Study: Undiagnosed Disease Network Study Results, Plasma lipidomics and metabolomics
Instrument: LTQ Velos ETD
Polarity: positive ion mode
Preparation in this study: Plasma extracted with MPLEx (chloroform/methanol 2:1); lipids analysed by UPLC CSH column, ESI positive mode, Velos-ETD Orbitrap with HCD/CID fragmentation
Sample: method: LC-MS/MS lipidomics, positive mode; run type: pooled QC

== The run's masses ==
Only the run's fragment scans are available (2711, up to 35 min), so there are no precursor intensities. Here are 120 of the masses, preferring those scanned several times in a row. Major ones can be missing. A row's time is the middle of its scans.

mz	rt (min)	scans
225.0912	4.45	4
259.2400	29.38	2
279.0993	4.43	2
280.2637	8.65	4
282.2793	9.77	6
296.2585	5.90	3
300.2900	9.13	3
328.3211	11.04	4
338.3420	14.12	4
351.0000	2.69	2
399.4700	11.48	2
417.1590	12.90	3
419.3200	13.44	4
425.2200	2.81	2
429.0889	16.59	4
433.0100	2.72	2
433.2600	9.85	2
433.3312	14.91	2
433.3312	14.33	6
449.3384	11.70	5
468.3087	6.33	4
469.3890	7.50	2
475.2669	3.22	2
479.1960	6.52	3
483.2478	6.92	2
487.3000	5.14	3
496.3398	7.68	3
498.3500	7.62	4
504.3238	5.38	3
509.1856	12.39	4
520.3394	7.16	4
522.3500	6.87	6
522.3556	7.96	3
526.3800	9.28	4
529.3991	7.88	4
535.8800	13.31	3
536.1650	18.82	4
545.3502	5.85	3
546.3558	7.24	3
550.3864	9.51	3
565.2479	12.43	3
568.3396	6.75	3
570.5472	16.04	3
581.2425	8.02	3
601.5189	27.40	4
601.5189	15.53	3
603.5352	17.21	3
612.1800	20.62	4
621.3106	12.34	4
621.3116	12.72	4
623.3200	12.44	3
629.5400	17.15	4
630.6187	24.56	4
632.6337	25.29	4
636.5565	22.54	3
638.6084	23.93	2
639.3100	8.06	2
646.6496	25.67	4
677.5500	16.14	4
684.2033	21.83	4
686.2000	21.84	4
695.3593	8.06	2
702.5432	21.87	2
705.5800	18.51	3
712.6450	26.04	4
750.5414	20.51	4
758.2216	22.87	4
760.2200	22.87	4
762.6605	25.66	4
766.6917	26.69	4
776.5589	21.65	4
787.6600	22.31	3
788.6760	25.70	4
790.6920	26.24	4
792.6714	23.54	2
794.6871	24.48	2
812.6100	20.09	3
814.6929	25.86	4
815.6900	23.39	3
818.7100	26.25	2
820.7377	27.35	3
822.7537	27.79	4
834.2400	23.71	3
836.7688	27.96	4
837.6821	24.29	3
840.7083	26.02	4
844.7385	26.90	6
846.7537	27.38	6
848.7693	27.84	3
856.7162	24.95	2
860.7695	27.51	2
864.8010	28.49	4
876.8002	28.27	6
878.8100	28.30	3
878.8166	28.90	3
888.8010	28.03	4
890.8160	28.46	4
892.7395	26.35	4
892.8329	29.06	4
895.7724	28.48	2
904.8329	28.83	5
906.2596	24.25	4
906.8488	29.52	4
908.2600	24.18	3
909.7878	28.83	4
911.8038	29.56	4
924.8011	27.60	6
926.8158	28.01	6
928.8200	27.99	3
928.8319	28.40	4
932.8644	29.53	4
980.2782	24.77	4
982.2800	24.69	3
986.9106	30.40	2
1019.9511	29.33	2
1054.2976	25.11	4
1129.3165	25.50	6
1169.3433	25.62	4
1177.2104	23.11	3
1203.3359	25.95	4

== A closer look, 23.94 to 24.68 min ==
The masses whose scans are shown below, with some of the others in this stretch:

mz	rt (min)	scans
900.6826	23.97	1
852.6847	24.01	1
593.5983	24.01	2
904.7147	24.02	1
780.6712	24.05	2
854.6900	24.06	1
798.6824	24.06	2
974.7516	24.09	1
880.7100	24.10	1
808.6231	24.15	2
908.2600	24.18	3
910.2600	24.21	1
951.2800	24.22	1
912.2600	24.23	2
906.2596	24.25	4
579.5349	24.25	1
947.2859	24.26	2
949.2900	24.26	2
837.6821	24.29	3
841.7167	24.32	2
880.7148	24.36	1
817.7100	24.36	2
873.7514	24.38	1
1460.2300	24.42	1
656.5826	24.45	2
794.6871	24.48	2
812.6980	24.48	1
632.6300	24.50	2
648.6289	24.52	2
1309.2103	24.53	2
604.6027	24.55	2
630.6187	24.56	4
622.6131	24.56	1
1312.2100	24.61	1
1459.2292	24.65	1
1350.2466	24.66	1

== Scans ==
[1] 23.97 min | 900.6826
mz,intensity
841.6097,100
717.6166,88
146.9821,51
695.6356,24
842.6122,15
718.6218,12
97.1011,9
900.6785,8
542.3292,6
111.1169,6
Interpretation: C52H96NNaO7P+; most likely C52H96NO7P as [M+Na]+. No structure assigned. (p = 0.96). Likely class: Glycerophospholipids.
Peak formulas, by exact mass: 97.1011 C7H13+ | 111.1169 C8H15+ | 146.9821 C2H5NaO4P+ | 841.6097 C49H87NaO7P+ | 900.6785 precursor

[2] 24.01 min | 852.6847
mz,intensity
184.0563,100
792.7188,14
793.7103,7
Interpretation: Ion formula probably C50H95NO7P+. This scan alone may not settle the call.

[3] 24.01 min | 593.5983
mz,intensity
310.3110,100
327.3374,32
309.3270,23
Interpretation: [M+H]+ of C38H76N2O2; probably CCCCCCCCCCCCCCCCCC(=O)NCCNC(=O)CCCCCCCCCCCCCCCCC or a near isomer. (p = 0.75). Likely class: Fatty Acyls.
Peak formulas, by exact mass: 309.3270 C20H41N2+ | 310.3110 C20H40NO+ | 327.3374 C20H43N2O+

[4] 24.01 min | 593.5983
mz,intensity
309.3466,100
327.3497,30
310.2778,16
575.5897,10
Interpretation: Composition C38H77N2O2+; not identified further. This scan alone may not settle the call. Much of the strong signal is not assigned to this ion.

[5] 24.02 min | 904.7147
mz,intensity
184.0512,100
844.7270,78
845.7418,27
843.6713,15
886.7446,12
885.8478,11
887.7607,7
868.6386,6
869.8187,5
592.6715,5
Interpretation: A weak lead: PC O-46:6, C54H98NO7P, [M+H]+. This scan alone may not settle the call. (p = 0.68).
Peak formulas, by exact mass: 184.0512 C12H8O2+•

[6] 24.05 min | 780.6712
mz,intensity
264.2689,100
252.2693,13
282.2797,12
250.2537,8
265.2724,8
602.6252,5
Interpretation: C47H90NO7+; most likely C47H91NO8 as [M+H-H2O]+. No structure assigned. (p = 0.99). Likely class: Sphingolipids.
Peak formulas, by exact mass: 250.2537 C17H32N+ | 252.2693 C17H34N+ | 264.2689 C18H34N+ | 282.2797 C18H36NO+ | 602.6252 C41H80NO+

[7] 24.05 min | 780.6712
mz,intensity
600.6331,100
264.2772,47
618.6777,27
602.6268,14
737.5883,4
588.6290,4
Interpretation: Composition C47H90NO7+; not identified further. This scan alone may not settle the call.

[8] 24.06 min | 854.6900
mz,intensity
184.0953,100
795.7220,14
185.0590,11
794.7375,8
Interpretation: Ion formula probably C50H95NO7P+. What was isolated is the M+2 isotope of that ion.

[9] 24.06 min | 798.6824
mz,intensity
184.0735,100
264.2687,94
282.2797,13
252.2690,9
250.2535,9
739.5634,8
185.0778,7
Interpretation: [M+H]+ of HexCer 18:1;O2/23:0, C47H91NO8 (rule-based lipid annotation).
Peak formulas, by exact mass: 250.2535 C17H32N+ | 252.2690 C17H34N+ | 264.2687 C18H34N+ | 282.2797 C18H36NO+

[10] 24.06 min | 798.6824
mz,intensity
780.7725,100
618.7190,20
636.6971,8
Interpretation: Composition C47H92NO8+; not identified further. This scan alone may not settle the call. Much of the strong signal is not assigned to this ion.

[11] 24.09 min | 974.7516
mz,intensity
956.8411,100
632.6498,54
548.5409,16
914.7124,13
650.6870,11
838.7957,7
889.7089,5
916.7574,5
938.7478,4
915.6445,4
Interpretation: Ion formula probably C54H104NO13+. This scan alone may not settle the call.

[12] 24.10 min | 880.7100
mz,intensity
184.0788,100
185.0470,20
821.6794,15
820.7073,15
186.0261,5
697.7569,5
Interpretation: Ion formula probably C52H99NO7P+. This scan alone may not settle the call.

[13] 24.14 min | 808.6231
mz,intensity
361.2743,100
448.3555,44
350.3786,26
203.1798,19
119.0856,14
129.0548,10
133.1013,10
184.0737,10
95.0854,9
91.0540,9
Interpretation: Composition C47H87NO7P+; not identified further. (p = 0.99). Likely class: Glycerophospholipids.
Peak formulas, by exact mass: 91.0540 C7H7+ | 95.0854 C7H11+ | 119.0856 C9H11+ | 129.0548 C6H9O3+ | 133.1013 C10H13+ | 184.0737 C5H15NO4P+ | 203.1798 C15H23+ | 350.3786 C24H48N+ | 361.2743 C23H37O3+ | 448.3555 C24H51NO4P+

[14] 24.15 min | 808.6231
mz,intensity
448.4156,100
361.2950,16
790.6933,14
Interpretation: Composition C47H87NO7P+; not identified further. (p = 0.97). Likely class: Glycerophospholipids. This scan alone may not settle the call.
Peak formulas, by exact mass: 448.4156 C29H54NO2+

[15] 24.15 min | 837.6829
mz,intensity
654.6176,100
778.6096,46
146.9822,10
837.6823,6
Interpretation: Likely the lipid SM 42:1;O2 (C47H95N2O6P, [M+Na]+). (p = 0.83).
Peak formulas, by exact mass: 146.9822 C2H5NaO4P+ | 778.6096 C44H86NNaO6P+ | 837.6823 precursor

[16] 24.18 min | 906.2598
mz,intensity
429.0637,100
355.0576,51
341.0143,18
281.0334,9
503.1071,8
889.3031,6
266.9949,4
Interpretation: Reads as siloxane background ion. This scan alone may not settle the call. (p = 0.93)

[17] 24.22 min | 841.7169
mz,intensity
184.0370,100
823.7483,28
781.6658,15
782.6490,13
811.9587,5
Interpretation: Likely the lipid SM 44:2;O2 (C49H97N2O6P, [M+H]+). This scan alone may not settle the call. (p = 0.76).
Peak formulas, by exact mass: 184.0370 C4H11NO5P+

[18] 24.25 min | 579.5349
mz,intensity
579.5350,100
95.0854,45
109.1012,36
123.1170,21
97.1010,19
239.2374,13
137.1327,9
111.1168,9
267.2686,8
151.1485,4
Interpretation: Composition C37H71O4+; not identified further. (p = 1.00).
Peak formulas, by exact mass: 95.0854 C7H11+ | 97.1010 C7H13+ | 109.1012 C8H13+ | 111.1168 C8H15+ | 123.1170 C9H15+ | 137.1327 C10H17+ | 151.1485 C11H19+ | 239.2374 C16H31O+ | 267.2686 C18H35O+ | 579.5350 precursor

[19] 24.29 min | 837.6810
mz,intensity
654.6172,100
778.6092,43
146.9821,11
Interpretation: Likely the lipid SM 42:1;O2 (C47H95N2O6P, [M+Na]+). (p = 0.83).
Peak formulas, by exact mass: 146.9821 C2H5NaO4P+ | 778.6092 C44H86NNaO6P+

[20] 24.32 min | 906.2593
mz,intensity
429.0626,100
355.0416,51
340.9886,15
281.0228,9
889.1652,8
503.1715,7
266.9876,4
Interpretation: Reads as siloxane background ion. This scan alone may not settle the call. (p = 0.93)

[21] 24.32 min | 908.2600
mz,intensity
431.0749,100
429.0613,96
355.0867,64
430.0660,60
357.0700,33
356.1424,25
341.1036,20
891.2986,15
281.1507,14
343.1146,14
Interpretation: Reads as siloxane background ion. This scan alone may not settle the call. (p = 0.93)

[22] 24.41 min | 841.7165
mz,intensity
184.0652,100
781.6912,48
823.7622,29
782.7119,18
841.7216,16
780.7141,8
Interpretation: Likely the lipid SM 44:2;O2 (C49H97N2O6P, [M+H]+). This scan alone may not settle the call. (p = 0.70).
Peak formulas, by exact mass: 781.6912 C47H94N2O4P+ | 841.7216 precursor

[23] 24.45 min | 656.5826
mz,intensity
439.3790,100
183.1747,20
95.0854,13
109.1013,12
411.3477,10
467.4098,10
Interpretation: triacylglycerol; TG 36:0; C39H74O6; [M+NH4]+.
Peak formulas, by exact mass: 95.0854 C7H11+ | 109.1013 C8H13+ | 183.1747 C12H23O+ | 411.3477 C25H47O4+ | 439.3790 C27H51O4+ | 467.4098 C29H55O4+

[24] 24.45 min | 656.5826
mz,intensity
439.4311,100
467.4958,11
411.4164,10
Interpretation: Composition C39H78NO6+; not identified further. This scan alone may not settle the call. Much of the strong signal is not assigned to this ion.

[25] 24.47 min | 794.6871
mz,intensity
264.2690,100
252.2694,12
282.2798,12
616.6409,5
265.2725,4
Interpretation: C48H92NO7+; most likely C48H93NO8 as [M+H-H2O]+. No structure assigned. (p = 0.99). Likely class: Sphingolipids.
Peak formulas, by exact mass: 252.2694 C17H34N+ | 264.2690 C18H34N+ | 282.2798 C18H36NO+ | 616.6409 C42H82NO+

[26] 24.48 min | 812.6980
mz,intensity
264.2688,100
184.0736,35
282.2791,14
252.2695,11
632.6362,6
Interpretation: Lipid: HexCer 18:1;O2/24:0 (C48H93NO8, [M+H]+). Double-bond positions are not determined.
Peak formulas, by exact mass: 252.2695 C17H34N+ | 264.2688 C18H34N+ | 282.2791 C18H36NO+ | 632.6362 C42H82NO2+

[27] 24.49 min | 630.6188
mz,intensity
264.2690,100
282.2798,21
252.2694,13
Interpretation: [M+H-H2O]+ of Cer 18:1;O2/24:1, C42H81NO3 (rule-based lipid annotation).
Peak formulas, by exact mass: 252.2694 C17H34N+ | 264.2690 C18H34N+ | 282.2798 C18H36NO+

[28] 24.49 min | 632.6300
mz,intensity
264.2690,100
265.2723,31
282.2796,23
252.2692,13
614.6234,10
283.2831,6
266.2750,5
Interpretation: The fragments point to ceramide: Cer 18:1;O2/24:0, C42H83NO3, [M+H-H2O]+.
Peak formulas, by exact mass: 252.2692 C17H34N+ | 264.2690 C18H34N+ | 282.2796 C18H36NO+ | 614.6234 C42H80NO+

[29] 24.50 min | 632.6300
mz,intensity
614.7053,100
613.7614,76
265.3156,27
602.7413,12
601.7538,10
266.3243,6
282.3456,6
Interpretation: Reads as inorganic or metal-containing ion. (p = 0.80)

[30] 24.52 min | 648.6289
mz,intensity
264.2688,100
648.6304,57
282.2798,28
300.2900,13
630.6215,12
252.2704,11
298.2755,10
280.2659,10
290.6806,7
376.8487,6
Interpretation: Comes out with scan 27, and together they fit one molecule, C42H81NO3, as [M+H-H2O]+ there and [M+H]+ here. The fragments point to ceramide: Cer 18:1;O2/24:1, C42H81NO3, [M+H]+.
Peak formulas, by exact mass: 264.2688 C18H34N+ | 282.2798 C18H36NO+ | 298.2755 C18H36NO2+ | 300.2900 C18H38NO2+ | 630.6215 C42H80NO2+ | 648.6304 precursor

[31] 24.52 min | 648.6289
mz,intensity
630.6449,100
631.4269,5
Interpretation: Comes out with scan 27, and the two masses fit one molecule, C42H81NO3, as [M+H-H2O]+ there and [M+H]+ here. So this ion is probably C42H82NO3+.

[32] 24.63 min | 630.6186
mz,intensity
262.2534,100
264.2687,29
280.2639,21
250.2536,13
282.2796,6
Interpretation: Composition C42H80NO2+; not identified further. (p = 1.00). Likely class: Fatty Acyls.
Peak formulas, by exact mass: 250.2536 C17H32N+ | 262.2534 C18H32N+ | 264.2687 C18H34N+ | 280.2639 C18H34NO+ | 282.2796 C18H36NO+

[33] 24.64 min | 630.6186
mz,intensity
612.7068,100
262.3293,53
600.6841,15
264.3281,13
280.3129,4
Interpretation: Composition C42H80NO2+; not identified further. This scan alone may not settle the call. Much of the strong signal is not assigned to this ion.

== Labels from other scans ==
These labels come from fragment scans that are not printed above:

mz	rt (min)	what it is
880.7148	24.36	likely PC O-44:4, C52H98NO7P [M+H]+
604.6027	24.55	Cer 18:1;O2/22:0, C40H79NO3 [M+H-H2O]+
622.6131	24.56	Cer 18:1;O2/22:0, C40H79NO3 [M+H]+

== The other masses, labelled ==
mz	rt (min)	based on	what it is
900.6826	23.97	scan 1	probably C52H96NO7P [M+Na]+
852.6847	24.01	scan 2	tentatively C50H95NO7P+
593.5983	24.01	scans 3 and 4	likely CCCCCCCCCCCCCCCCCC(=O)NCCNC(=O)CCCCCCCCCCCCCCCCC or an isomer, C38H76N2O2 [M+H]+, usually a lab contaminant
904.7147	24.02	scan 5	tentatively PC O-46:6, C54H98NO7P [M+H]+
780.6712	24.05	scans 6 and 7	probably C47H91NO8 [M+H-H2O]+
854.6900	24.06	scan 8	perhaps an isotope peak of C50H95NO7P+
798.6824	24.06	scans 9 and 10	HexCer 18:1;O2/23:0, C47H91NO8 [M+H]+
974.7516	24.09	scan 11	tentatively C54H104NO13+
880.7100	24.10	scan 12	tentatively C52H99NO7P+
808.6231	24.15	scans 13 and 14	C47H87NO7P+
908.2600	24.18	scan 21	probably a siloxane background ion
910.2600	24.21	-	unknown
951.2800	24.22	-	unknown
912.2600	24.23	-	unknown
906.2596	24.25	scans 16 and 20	probably a siloxane background ion
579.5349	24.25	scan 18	C37H71O4+
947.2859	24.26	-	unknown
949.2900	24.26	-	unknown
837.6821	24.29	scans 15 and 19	likely SM 42:1;O2, C47H95N2O6P [M+Na]+
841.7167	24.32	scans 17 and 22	likely SM 44:2;O2, C49H97N2O6P [M+H]+
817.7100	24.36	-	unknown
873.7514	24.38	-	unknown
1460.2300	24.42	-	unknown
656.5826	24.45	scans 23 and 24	TG 36:0, C39H74O6 [M+NH4]+
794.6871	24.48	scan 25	probably C48H93NO8 [M+H-H2O]+
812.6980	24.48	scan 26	HexCer 18:1;O2/24:0, C48H93NO8 [M+H]+
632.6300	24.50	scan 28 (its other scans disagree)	Cer 18:1;O2/24:0, C42H83NO3 [M+H-H2O]+
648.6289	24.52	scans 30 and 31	Cer 18:1;O2/24:1, C42H81NO3 [M+H]+
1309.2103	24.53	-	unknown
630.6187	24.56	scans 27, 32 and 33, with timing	probably [M+H-H2O]+ of the molecule that gives 648.6289 (Cer 18:1;O2/24:1)
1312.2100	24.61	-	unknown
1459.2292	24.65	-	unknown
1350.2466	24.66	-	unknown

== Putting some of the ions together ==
- At 24.52 min, 2 masses probably come from one molecule, Cer 18:1;O2/24:1 (C42H81NO3): 648.6289 [M+H]+ and 630.6187 [M+H-H2O]+.